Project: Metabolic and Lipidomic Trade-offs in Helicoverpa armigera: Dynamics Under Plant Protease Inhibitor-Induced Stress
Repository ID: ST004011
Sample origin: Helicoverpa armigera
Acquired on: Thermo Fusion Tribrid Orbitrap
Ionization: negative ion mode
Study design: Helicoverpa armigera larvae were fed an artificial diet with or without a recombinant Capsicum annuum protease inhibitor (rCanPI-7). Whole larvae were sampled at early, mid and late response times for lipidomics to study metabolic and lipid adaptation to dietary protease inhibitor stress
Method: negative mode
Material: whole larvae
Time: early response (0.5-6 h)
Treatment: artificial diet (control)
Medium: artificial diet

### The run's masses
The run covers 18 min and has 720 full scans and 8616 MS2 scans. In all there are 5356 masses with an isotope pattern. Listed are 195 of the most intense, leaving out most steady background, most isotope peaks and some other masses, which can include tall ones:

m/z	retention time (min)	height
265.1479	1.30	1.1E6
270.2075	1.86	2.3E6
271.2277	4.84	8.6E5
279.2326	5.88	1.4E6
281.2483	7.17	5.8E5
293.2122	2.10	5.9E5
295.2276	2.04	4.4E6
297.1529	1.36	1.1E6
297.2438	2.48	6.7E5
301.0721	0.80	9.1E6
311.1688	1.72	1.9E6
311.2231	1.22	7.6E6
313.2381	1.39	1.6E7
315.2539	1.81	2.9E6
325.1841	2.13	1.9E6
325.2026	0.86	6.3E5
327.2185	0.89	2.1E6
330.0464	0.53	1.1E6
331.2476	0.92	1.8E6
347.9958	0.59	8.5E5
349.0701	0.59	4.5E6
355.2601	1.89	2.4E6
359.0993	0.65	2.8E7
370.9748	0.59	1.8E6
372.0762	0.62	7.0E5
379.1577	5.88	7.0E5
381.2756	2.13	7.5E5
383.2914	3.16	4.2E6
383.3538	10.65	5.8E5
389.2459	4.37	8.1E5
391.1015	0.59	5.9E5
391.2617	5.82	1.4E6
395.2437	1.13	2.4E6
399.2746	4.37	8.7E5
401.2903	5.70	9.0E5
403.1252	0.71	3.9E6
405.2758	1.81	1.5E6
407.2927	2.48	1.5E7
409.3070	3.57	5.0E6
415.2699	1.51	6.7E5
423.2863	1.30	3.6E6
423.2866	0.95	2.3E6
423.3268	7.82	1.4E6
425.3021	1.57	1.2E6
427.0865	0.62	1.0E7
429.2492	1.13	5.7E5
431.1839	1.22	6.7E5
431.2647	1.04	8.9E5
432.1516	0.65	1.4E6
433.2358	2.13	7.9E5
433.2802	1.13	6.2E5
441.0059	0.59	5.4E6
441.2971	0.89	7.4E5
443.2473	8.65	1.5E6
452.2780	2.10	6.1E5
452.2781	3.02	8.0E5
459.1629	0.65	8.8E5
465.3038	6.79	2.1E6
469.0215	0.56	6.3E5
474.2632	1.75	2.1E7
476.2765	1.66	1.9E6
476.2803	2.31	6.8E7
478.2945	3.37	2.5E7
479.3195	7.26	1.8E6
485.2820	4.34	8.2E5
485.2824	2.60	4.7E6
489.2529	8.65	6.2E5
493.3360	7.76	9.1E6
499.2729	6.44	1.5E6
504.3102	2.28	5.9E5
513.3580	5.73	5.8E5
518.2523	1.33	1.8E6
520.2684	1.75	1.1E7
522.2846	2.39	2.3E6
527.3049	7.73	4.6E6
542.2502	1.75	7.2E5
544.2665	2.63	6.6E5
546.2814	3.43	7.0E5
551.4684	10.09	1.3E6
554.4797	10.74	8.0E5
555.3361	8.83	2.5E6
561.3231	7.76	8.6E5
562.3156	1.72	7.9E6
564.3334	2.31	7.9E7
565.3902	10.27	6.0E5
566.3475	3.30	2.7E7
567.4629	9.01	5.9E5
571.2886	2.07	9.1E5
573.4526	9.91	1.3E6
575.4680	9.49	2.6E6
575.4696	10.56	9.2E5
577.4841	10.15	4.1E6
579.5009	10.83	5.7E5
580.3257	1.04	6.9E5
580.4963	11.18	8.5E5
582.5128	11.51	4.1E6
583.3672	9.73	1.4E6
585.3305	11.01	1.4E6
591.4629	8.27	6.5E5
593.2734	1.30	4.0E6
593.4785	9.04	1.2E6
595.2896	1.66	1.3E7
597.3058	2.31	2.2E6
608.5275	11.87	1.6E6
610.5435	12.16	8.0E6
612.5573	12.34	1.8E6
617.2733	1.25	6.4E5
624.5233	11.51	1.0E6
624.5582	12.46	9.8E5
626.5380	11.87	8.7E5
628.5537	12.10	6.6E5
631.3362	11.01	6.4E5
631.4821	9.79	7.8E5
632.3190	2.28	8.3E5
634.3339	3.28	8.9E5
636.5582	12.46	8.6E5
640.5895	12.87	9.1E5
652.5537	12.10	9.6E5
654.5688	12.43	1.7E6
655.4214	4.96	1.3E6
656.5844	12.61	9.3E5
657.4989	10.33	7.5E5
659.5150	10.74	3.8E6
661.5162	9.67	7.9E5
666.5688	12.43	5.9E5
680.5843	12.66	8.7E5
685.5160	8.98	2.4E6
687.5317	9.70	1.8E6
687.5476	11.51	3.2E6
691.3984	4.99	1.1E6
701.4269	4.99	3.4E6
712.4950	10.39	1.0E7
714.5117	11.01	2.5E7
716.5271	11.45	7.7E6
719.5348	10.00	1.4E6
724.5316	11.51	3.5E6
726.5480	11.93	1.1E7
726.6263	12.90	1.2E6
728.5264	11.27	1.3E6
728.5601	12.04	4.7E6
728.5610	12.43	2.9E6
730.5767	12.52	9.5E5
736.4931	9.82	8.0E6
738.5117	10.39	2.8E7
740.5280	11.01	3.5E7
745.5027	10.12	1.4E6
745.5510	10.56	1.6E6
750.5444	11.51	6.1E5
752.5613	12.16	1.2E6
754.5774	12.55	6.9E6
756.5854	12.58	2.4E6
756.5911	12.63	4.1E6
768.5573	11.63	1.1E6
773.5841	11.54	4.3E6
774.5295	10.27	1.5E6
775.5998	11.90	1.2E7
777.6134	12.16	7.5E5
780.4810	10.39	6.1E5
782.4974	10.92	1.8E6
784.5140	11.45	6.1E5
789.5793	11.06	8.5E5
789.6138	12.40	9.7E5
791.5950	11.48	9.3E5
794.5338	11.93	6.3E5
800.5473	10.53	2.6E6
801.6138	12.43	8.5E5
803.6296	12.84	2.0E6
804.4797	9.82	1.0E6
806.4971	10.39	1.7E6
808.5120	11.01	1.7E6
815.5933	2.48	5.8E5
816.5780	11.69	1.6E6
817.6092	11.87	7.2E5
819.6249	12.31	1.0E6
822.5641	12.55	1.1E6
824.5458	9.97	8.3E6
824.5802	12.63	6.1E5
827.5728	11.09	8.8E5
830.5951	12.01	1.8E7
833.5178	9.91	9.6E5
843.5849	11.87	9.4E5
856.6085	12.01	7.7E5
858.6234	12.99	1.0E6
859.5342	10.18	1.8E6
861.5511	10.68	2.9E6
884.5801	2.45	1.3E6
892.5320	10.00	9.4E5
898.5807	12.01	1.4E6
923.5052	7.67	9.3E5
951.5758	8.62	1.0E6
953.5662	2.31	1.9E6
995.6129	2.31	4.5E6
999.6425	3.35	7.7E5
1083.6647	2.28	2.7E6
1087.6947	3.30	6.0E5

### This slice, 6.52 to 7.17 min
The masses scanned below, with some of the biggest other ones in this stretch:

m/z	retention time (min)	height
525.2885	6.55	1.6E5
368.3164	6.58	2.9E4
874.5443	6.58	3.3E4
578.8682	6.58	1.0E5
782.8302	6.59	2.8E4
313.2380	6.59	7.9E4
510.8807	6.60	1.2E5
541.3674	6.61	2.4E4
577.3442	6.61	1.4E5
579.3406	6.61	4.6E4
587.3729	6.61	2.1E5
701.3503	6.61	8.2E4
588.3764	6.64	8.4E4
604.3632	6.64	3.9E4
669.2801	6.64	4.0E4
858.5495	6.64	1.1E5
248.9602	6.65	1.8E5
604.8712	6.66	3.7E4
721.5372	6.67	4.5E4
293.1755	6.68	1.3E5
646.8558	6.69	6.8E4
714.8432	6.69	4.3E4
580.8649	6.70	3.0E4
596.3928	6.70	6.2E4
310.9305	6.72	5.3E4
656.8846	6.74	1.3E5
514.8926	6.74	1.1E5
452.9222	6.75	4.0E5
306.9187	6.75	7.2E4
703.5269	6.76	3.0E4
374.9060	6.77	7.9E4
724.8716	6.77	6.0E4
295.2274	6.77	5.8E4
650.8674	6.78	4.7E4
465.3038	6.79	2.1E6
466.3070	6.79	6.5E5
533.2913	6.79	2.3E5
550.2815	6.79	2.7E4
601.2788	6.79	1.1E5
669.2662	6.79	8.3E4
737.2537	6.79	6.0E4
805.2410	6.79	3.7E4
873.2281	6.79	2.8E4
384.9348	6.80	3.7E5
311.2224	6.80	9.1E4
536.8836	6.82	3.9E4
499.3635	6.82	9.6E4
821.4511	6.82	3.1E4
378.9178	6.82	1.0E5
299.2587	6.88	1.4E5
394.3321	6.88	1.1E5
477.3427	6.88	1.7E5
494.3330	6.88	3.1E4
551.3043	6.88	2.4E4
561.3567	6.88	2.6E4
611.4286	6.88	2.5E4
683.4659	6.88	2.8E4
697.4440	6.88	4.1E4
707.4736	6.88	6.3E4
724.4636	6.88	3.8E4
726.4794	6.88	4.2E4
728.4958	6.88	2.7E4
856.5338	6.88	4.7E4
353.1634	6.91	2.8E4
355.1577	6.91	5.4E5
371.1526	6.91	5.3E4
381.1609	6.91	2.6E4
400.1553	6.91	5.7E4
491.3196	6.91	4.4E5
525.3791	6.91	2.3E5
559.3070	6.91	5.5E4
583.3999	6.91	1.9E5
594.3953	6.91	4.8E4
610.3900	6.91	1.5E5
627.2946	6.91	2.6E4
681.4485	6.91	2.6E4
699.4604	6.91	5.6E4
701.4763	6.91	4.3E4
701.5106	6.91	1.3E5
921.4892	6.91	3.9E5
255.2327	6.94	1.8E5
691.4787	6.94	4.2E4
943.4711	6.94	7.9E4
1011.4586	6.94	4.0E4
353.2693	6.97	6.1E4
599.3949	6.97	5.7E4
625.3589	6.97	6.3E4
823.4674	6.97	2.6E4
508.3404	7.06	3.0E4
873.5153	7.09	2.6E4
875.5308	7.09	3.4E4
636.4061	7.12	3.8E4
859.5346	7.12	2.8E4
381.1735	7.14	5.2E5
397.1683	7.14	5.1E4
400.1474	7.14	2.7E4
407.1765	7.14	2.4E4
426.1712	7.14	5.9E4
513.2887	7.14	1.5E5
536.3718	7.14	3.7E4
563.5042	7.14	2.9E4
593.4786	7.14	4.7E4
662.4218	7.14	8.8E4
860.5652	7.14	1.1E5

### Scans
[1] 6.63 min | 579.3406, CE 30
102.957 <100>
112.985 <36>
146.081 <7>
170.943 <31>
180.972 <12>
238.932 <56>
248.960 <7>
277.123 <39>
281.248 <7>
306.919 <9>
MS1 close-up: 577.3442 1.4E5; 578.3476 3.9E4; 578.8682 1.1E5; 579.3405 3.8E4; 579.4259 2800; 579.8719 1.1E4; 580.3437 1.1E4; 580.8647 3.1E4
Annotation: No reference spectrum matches. Ranked ion formulas (unconfirmed): C23H56N4O6PS2- 0.21. The spectrum may be mixed.

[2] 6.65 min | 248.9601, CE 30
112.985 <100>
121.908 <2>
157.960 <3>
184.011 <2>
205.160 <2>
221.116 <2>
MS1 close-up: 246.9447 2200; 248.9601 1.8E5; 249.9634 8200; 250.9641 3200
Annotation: Likely inorganic or metal-containing ion.

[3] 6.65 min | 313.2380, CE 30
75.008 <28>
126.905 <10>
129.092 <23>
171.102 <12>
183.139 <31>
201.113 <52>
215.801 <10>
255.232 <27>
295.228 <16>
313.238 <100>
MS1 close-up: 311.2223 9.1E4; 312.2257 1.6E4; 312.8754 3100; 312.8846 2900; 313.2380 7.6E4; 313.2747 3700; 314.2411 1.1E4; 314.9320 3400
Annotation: Likely the lipid FA 18:1;O2 (C18H34O4, [M-H]-).
Assigned peaks: 75.008 C2H3O3-; 129.092 C7H13O2- loss of C11H20O2; 171.102 C9H15O3- loss of C9H18O; 183.139 C11H19O2- loss of C7H14O2; 201.113 C10H17O4- loss of C8H16; 255.232 C16H31O2- loss of C2H2O2; 295.228 C18H31O3- loss of H2O; 313.238 precursor

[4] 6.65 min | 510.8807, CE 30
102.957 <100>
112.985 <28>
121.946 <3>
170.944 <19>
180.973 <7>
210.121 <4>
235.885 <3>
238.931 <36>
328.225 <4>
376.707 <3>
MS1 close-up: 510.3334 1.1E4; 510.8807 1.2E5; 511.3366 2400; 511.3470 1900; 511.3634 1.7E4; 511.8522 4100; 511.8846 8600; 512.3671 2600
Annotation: Likely inorganic or metal-containing ion.

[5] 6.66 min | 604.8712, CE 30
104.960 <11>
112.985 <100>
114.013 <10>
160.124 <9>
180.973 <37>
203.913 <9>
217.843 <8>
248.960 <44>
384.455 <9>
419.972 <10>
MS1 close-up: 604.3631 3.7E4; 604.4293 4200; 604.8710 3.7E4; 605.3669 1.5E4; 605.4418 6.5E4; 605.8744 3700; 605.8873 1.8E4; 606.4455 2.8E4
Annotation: Likely inorganic or metal-containing ion. The spectrum may be mixed.

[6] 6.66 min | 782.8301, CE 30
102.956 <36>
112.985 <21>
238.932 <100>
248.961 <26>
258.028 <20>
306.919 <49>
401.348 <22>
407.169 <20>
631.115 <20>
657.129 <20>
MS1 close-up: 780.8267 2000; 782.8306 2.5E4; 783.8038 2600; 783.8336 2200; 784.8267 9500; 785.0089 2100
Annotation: Reads as salt cluster ion (C11H11O22ClNa11-). A better scan would help confirm this.

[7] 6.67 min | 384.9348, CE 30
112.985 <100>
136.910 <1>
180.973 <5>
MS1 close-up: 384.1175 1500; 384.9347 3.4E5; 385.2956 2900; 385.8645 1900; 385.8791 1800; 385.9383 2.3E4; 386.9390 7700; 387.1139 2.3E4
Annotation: Reads as salt cluster ion (C6O6F9Na2-).

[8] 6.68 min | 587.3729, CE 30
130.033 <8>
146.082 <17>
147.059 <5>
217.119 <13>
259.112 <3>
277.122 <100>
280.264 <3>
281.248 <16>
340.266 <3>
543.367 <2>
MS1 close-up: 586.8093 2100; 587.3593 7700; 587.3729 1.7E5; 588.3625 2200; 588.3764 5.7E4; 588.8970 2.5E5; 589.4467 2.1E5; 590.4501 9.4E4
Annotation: Best ion formula, uncertain: C30H55N2O7S-.
Assigned peaks: 130.033 C5H8NOS-; 146.082 C6H12NO3-; 147.059 C5H11N2OS-; 217.119 C9H17N2O4-; 281.248 C18H33O2-

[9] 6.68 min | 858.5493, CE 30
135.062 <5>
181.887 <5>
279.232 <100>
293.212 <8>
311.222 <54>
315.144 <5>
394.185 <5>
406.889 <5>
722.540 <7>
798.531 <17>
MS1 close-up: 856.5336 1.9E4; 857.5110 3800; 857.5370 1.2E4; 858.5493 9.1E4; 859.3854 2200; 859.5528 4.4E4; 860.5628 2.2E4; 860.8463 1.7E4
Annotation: A weak lead: PC 36:4;O2, C44H80NO10P, [M+HCOO]-.
Assigned peaks: 279.232 C18H31O2-; 293.212 C18H29O3-; 311.222 C18H31O4-; 315.144 C15H23O7-; 798.531 C43H77NO10P- loss of C2H4O2

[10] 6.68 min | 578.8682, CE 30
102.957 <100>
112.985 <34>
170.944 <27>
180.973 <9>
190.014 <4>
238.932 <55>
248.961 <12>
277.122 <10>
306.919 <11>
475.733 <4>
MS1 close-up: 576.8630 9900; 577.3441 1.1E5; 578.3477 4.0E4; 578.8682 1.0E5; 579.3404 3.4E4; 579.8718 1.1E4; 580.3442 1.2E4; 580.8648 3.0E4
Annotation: Likely inorganic or metal-containing ion.

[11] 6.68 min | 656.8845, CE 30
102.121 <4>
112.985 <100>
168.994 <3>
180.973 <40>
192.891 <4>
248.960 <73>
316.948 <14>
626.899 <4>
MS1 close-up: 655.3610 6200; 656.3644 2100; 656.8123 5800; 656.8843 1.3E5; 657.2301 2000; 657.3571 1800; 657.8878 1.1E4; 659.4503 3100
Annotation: Likely inorganic or metal-containing ion.

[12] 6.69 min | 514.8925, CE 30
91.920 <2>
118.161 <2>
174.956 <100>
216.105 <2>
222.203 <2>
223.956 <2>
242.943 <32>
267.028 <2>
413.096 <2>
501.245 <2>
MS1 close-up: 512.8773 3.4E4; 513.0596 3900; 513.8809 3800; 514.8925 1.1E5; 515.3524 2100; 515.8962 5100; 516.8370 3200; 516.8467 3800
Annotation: Likely inorganic or metal-containing ion. A better scan would help confirm this.

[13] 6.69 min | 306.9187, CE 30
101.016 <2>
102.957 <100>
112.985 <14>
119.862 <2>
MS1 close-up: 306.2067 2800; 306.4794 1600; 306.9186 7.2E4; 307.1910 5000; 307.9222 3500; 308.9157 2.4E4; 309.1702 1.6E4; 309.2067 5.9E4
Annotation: Likely inorganic or metal-containing ion.

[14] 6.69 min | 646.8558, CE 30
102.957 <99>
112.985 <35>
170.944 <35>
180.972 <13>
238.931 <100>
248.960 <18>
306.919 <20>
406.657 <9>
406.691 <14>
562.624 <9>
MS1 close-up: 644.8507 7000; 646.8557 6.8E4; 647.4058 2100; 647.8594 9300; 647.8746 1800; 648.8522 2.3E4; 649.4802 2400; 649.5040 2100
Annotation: Likely inorganic or metal-containing ion.

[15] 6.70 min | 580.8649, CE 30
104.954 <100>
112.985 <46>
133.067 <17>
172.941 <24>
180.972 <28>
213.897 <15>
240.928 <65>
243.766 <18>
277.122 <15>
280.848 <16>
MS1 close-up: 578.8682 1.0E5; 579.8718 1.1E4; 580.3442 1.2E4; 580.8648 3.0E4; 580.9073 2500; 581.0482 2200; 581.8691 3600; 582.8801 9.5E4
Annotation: Likely inorganic or metal-containing ion.

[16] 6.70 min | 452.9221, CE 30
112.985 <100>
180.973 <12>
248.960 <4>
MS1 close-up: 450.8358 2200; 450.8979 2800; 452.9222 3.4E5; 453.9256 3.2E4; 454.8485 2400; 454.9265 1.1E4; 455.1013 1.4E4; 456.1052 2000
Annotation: Reads as salt cluster ion (C7H7O14Na6-).

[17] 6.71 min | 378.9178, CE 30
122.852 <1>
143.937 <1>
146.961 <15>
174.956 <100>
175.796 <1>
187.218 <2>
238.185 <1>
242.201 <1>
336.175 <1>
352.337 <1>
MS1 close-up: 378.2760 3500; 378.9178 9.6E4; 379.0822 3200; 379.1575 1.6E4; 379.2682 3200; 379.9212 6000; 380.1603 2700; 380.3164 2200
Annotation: Likely inorganic or metal-containing ion.

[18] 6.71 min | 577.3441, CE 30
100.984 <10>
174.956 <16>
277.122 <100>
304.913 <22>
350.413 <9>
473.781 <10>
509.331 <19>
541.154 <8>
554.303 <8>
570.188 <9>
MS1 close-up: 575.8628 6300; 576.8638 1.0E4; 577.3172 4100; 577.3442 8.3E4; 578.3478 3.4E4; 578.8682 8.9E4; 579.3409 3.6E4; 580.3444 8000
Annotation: Comes out with scan 8, and the two masses fit one molecule, C29H54N2O5S, as [M+HCOO]- there and [M+Cl]- here. That would make the ion C29H54ClN2O5S-.
Assigned peaks: 174.956 C4ClN2O4-

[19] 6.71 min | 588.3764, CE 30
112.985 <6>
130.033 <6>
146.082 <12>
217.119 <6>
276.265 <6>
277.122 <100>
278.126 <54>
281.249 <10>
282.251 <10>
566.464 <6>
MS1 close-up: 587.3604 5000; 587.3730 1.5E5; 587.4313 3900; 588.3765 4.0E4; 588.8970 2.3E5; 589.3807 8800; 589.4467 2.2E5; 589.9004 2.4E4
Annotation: Best ion formula, uncertain: C30H55N2O7S-. What was isolated is the M+1 isotope of that ion. The spectrum may be mixed.

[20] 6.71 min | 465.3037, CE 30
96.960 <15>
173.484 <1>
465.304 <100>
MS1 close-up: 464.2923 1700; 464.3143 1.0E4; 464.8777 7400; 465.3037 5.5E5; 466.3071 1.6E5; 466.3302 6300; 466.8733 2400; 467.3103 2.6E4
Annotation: Ion C27H45O4S-, likely [M-H]- of C27H46O4S; structure open. Likely class: Steroids and steroid derivatives. A better scan would help confirm this.
Assigned peaks: 96.960 HO4S-; 465.304 precursor
Possible structures for C27H46O4S [M-H]- (probability): 0.37 cholesterol sulfate, CC(C)CCCC(C)C1CCC2C3CC=C4CC(OS(=O)(=O)O)CCC4(C)C3CCC12C; 0.13 CC(C)CCCC(C)C1CCC2C3CC=C4C(OS(=O)(=O)O)CCCC4(C)C3CCC12C; 0.08 CC(CCC(C)(C)C)C1CCC2C3CC=C4CC(OS(=O)(=O)O)CCC4(C)C3CCC12C; 0.06 CC(C)CCCC(C)C1CC2C3CC=C4CC(OS(=O)(=O)O)CCC4(C)C3CCC2(C)C1; 0.06 CC(C)CCCC(C)C1CCC2C3CC=C4CCCC(OS(=O)(=O)O)C4(C)C3CCC12C; 0.30 none of these

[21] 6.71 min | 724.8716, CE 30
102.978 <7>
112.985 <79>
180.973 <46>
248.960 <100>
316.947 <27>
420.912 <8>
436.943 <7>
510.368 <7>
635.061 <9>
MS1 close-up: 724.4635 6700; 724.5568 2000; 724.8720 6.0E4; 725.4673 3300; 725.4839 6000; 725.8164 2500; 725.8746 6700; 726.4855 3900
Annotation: Reads as salt cluster ion (C11H7O18F6Na8-).

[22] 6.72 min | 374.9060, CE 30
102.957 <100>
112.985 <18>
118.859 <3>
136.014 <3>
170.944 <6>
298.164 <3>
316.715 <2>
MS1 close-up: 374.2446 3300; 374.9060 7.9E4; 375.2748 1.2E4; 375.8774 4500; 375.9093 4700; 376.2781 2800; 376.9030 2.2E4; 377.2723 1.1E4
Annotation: Reads as salt cluster ion (C5H5O10ClNa5-).

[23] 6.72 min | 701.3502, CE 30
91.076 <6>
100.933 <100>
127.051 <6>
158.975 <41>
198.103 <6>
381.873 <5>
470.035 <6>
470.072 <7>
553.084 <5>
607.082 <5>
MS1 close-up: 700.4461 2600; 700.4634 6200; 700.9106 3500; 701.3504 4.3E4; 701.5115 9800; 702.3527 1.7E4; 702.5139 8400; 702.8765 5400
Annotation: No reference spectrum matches. No formula scored well.

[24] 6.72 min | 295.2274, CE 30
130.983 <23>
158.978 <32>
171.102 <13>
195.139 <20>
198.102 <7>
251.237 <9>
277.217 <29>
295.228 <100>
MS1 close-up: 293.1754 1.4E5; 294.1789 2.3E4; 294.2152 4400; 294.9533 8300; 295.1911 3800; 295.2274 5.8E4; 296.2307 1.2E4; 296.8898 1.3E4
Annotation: Composition C18H31O3-; not identified further. Likely class: Fatty Acyls.
Assigned peaks: 171.102 C9H15O3- loss of C9H16; 195.139 C12H19O2- loss of C6H12O; 251.237 C17H31O- loss of CO2; 277.217 C18H29O2- loss of H2O; 295.228 precursor

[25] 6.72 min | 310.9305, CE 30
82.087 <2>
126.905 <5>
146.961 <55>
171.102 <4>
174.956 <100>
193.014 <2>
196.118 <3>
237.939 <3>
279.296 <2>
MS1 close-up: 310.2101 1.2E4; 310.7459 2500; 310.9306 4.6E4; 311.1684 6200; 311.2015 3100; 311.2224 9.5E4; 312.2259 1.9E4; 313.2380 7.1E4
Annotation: Likely inorganic or metal-containing ion. A better scan would help confirm this. The spectrum may be mixed.

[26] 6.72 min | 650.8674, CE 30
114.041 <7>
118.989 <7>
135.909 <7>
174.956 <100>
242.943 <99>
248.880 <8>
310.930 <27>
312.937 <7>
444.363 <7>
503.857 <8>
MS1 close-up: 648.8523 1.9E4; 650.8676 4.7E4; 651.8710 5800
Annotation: Likely inorganic or metal-containing ion. A better scan would help confirm this.

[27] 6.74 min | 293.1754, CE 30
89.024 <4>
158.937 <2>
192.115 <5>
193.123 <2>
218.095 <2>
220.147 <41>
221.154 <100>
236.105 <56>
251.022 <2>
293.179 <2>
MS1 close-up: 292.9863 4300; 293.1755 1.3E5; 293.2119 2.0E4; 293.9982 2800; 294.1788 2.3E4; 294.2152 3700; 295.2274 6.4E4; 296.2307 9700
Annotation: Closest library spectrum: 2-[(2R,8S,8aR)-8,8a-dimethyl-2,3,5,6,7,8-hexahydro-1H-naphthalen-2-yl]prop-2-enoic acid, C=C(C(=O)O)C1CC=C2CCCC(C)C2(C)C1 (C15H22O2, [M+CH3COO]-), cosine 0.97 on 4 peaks; too weak to name it. Ranked ion formulas (unconfirmed): C17H25O4- 0.89. Assuming C17H25O4-: assigned product ions: 221.154 C14H21O2-, 89.024 C3H5O3-.

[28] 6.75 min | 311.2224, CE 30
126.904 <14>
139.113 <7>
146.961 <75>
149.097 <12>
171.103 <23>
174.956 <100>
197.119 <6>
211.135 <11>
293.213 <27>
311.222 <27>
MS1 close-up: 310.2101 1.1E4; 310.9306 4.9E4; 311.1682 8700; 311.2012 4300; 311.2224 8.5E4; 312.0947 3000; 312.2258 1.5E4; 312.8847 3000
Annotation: Best ion formula, uncertain: C18H31O4-. Much of the strong signal is not assigned to this ion.

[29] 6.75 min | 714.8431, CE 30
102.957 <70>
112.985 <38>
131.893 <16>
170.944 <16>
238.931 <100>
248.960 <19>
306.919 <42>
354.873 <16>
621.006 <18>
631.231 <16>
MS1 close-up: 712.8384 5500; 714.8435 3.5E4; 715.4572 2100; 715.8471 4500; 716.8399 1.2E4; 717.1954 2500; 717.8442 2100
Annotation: Reads as salt cluster ion (C10H10O20ClNa10-).

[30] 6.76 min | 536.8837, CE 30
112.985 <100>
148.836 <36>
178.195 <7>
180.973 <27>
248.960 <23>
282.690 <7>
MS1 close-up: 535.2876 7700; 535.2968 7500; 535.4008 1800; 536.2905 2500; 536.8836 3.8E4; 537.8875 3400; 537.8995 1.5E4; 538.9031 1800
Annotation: Likely inorganic or metal-containing ion.

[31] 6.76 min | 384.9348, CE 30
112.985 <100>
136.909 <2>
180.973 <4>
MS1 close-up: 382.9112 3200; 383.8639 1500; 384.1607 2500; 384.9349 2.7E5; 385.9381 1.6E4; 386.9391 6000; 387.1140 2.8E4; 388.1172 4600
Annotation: Reads as salt cluster ion (C6O6F9Na2-).

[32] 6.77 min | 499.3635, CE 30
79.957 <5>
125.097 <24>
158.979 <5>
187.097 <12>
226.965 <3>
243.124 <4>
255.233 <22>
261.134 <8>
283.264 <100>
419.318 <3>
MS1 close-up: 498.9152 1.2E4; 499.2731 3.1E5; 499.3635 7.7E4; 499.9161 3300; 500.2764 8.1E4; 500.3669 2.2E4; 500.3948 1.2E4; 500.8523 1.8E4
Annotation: Best ion formula, uncertain: C28H51O7-. The spectrum may be mixed.
Assigned peaks: 125.097 C8H13O-; 187.097 C9H15O4-; 255.233 C16H31O2-; 261.134 C12H21O6-; 283.264 C18H35O2-

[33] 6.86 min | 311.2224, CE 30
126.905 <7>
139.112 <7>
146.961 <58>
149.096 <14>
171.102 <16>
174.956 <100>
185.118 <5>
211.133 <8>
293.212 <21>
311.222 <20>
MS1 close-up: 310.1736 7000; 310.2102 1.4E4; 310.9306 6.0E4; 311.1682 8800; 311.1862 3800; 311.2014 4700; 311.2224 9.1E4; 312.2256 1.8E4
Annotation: Best ion formula, uncertain: C18H31O4-. Much of the strong signal is not assigned to this ion.

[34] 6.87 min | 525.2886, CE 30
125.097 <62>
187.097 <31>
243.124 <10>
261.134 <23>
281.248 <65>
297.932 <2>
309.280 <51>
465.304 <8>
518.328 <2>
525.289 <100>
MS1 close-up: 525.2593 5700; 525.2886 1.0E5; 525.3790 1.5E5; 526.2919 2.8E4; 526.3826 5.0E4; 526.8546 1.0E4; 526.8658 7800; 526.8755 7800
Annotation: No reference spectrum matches. Ranked ion formulas (unconfirmed): C28H45O7S- 0.71; C31H41O7- 0.16. The first would be C28H46O7S as [M-H]-. Assuming C28H45O7S-: fragments: 309.280 C20H37O2-, 281.248 C18H33O2-, 261.134 C12H21O6-, 243.124 C12H19O5-, 187.097 C9H15O4-, 125.097 C8H13O-. The spectrum may be mixed.

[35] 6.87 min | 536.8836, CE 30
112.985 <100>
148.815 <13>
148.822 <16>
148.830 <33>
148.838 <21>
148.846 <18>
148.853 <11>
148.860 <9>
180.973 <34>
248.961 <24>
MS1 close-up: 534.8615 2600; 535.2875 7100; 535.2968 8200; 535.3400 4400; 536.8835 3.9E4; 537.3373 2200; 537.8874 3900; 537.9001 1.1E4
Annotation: Likely inorganic or metal-containing ion.

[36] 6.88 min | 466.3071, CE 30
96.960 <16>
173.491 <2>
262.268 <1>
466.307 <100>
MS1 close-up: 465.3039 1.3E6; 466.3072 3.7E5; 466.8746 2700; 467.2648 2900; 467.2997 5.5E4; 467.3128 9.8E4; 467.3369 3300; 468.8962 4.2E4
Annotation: Tentatively cholesterol sulfate, CC(C)CCCC(C)C1CCC2C3CC=C4CC(OS(=O)(=O)O)CCC4(C)C3CCC12C or a related isomer (C27H46O4S, [M-H]-). Likely class: Steroids and steroid derivatives. What was isolated is the M+1 isotope of that ion.

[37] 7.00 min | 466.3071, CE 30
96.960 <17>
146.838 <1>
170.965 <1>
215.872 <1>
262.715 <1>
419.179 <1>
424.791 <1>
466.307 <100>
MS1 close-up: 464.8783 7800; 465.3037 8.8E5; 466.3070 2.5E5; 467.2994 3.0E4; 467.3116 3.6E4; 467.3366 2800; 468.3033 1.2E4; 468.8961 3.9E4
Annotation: Ion C27H45O4S-, likely [M-H]- of C27H46O4S; structure open. Likely class: Steroids and steroid derivatives. What was isolated is the M+1 isotope of that ion.

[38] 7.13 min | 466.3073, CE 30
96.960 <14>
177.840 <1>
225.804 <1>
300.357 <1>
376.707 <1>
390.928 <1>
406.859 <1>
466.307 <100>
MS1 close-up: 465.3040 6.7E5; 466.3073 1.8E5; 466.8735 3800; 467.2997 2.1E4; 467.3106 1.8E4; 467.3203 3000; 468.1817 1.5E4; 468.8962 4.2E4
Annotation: Ion C27H45O4S-, likely [M-H]- of C27H46O4S; structure open. Likely class: Steroids and steroid derivatives. What was isolated is the M+1 isotope of that ion.

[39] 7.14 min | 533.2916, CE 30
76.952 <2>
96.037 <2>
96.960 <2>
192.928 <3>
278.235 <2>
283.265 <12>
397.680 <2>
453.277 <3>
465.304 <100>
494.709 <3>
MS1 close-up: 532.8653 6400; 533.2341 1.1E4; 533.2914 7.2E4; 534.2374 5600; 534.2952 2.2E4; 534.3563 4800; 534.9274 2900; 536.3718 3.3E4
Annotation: This mass peaks at the same time as that of scan 20, and together they fit one molecule, C27H46O4S, as [M-H]- there and [M-H+HCOONa]- here. The ion is then C28H46NaO6S-.
Assigned peaks: 283.265 C18H35O2-

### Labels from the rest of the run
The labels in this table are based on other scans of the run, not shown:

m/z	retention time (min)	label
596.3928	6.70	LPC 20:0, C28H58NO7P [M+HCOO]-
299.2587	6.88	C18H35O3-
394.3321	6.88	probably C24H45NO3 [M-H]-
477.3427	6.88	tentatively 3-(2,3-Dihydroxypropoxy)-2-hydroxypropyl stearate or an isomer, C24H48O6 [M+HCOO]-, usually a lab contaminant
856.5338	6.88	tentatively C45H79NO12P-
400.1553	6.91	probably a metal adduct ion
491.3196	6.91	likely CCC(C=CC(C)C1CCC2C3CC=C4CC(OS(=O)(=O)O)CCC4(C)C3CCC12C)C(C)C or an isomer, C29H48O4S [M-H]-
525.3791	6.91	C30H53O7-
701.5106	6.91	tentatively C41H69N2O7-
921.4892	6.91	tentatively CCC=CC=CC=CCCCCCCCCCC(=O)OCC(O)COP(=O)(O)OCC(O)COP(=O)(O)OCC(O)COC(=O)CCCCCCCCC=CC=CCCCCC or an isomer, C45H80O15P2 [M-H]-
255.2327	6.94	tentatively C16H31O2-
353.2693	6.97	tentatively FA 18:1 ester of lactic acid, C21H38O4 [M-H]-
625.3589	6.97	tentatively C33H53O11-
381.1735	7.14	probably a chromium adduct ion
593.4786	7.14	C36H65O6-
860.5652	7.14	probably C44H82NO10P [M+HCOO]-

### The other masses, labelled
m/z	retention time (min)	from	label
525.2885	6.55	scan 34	unknown
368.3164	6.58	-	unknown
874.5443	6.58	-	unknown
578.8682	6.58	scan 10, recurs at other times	probably an inorganic or metal-containing ion (perhaps background, or a peak's tail)
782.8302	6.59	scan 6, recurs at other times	probably a salt cluster ion (perhaps background, or a peak's tail)
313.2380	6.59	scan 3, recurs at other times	likely FA 18:1;O2, C18H34O4 [M-H]- (perhaps background, or a peak's tail)
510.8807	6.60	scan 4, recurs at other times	probably an inorganic or metal-containing ion (perhaps background, or a peak's tail)
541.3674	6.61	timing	probably [M-H]- of the molecule that gives 587.3729 (tentatively C29H54N2O5S)
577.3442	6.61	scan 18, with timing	probably [M+Cl]- of the molecule that gives 587.3729 (tentatively C29H54N2O5S)
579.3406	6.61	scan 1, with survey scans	probably an isotope peak of 577.3442
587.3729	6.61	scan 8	tentatively C30H55N2O7S-, which with 541.3674, 577.3442 and 604.3632 fits [M+HCOO]- of C29H54N2O5S
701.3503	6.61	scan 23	unknown
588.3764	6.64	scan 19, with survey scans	probably an isotope peak of 587.3729
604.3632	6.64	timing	probably [M+NO3]- of the molecule that gives 587.3729 (tentatively C29H54N2O5S)
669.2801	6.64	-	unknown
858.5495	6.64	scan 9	tentatively PC 36:4;O2, C44H80NO10P [M+HCOO]-
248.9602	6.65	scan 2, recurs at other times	probably an inorganic or metal-containing ion (perhaps background, or a peak's tail)
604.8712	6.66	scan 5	probably an inorganic or metal-containing ion
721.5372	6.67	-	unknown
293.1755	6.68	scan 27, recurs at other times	unknown (perhaps background, or a peak's tail)
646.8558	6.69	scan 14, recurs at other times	probably an inorganic or metal-containing ion (perhaps background, or a peak's tail)
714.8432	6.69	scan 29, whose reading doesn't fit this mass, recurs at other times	unknown (perhaps background, or a peak's tail)
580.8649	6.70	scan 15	probably an inorganic or metal-containing ion
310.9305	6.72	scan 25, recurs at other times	probably an inorganic or metal-containing ion (perhaps background, or a peak's tail)
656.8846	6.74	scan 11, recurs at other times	probably an inorganic or metal-containing ion (perhaps background, or a peak's tail)
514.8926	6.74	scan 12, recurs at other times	probably an inorganic or metal-containing ion (perhaps background, or a peak's tail)
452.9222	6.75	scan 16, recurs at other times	probably a salt cluster ion (perhaps background, or a peak's tail)
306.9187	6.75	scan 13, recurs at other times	probably an inorganic or metal-containing ion (perhaps background, or a peak's tail)
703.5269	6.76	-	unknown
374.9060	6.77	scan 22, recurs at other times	probably a salt cluster ion (perhaps background, or a peak's tail)
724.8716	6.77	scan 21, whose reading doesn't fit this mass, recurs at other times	unknown (perhaps background, or a peak's tail)
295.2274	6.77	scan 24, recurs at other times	C18H31O3- (perhaps background, or a peak's tail)
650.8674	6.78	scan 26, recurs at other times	probably an inorganic or metal-containing ion (perhaps background, or a peak's tail)
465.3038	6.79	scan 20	probably C27H46O4S [M-H]-
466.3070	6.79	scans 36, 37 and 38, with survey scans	probably an isotope peak of 465.3038
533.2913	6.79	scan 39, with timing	probably [M-H+HCOONa]- of the molecule that gives 465.3038 (C27H46O4S)
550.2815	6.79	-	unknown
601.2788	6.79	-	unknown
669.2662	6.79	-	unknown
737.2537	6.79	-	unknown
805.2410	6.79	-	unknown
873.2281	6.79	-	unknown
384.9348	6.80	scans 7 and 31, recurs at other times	probably a salt cluster ion (perhaps background, or a peak's tail)
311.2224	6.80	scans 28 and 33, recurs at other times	tentatively C18H31O4- (the spectrum may be mixed) (perhaps background, or a peak's tail)
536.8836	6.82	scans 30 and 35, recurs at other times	probably an inorganic or metal-containing ion (perhaps background, or a peak's tail)
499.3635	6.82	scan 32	tentatively C28H51O7- (the spectrum may be mixed)
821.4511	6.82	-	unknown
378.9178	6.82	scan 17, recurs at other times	probably an inorganic or metal-containing ion (perhaps background, or a peak's tail)
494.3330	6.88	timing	probably [M+NO3]- of the molecule that gives 477.3427 (C24H48O6), usually a lab contaminant
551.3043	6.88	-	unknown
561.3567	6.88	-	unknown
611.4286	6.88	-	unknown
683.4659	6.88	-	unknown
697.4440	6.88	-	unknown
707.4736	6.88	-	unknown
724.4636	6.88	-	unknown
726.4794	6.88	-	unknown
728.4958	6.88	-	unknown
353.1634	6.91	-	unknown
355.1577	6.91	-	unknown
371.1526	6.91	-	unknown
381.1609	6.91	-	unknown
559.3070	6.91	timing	probably [M-H+HCOONa]- of the molecule that gives 491.3196 (C29H48O4S)
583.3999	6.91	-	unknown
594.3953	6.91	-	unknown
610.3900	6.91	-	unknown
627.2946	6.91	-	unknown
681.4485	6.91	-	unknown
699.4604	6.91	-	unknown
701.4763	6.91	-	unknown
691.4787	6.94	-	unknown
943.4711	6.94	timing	probably [M+Na-2H]- of the molecule that gives 921.4892 (C45H80O15P2)
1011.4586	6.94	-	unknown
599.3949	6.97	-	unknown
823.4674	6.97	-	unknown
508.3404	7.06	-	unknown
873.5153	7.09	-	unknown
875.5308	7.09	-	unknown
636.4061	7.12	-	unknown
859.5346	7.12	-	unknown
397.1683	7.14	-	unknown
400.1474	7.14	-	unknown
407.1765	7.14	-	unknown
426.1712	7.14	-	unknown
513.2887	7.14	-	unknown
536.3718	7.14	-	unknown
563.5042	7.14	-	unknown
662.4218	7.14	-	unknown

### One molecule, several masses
- At 6.61 min, 4 masses probably come from one molecule, C29H54N2O5S: 587.3729 [M+HCOO]-, 541.3674 [M-H]-, 577.3442 [M+Cl]- and 604.3632 [M+NO3]-.
- At 6.79 min, 2 masses probably come from one molecule, C27H46O4S: 465.3038 [M-H]- and 533.2913 [M-H+HCOONa]-.
- At 6.88 min, 2 masses probably come from one molecule, tentatively 3-(2,3-Dihydroxypropoxy)-2-hydroxypropyl stearate or an isomer (C24H48O6), usually a lab contaminant: 477.3427 [M+HCOO]- and 494.3330 [M+NO3]-.
- At 6.91 min, 2 masses probably come from one molecule, likely CCC(C=CC(C)C1CCC2C3CC=C4CC(OS(=O)(=O)O)CCC4(C)C3CCC12C)C(C)C or an isomer (C29H48O4S): 491.3196 [M-H]- and 559.3070 [M-H+HCOONa]-.
- At 6.91 min, 2 masses probably come from one molecule, tentatively CCC=CC=CC=CCCCCCCCCCC(=O)OCC(O)COP(=O)(O)OCC(O)COP(=O)(O)OCC(O)COC(=O)CCCCCCCCC=CC=CCCCCC or an isomer (C45H80O15P2): 921.4892 [M-H]- and 943.4711 [M+Na-2H]-.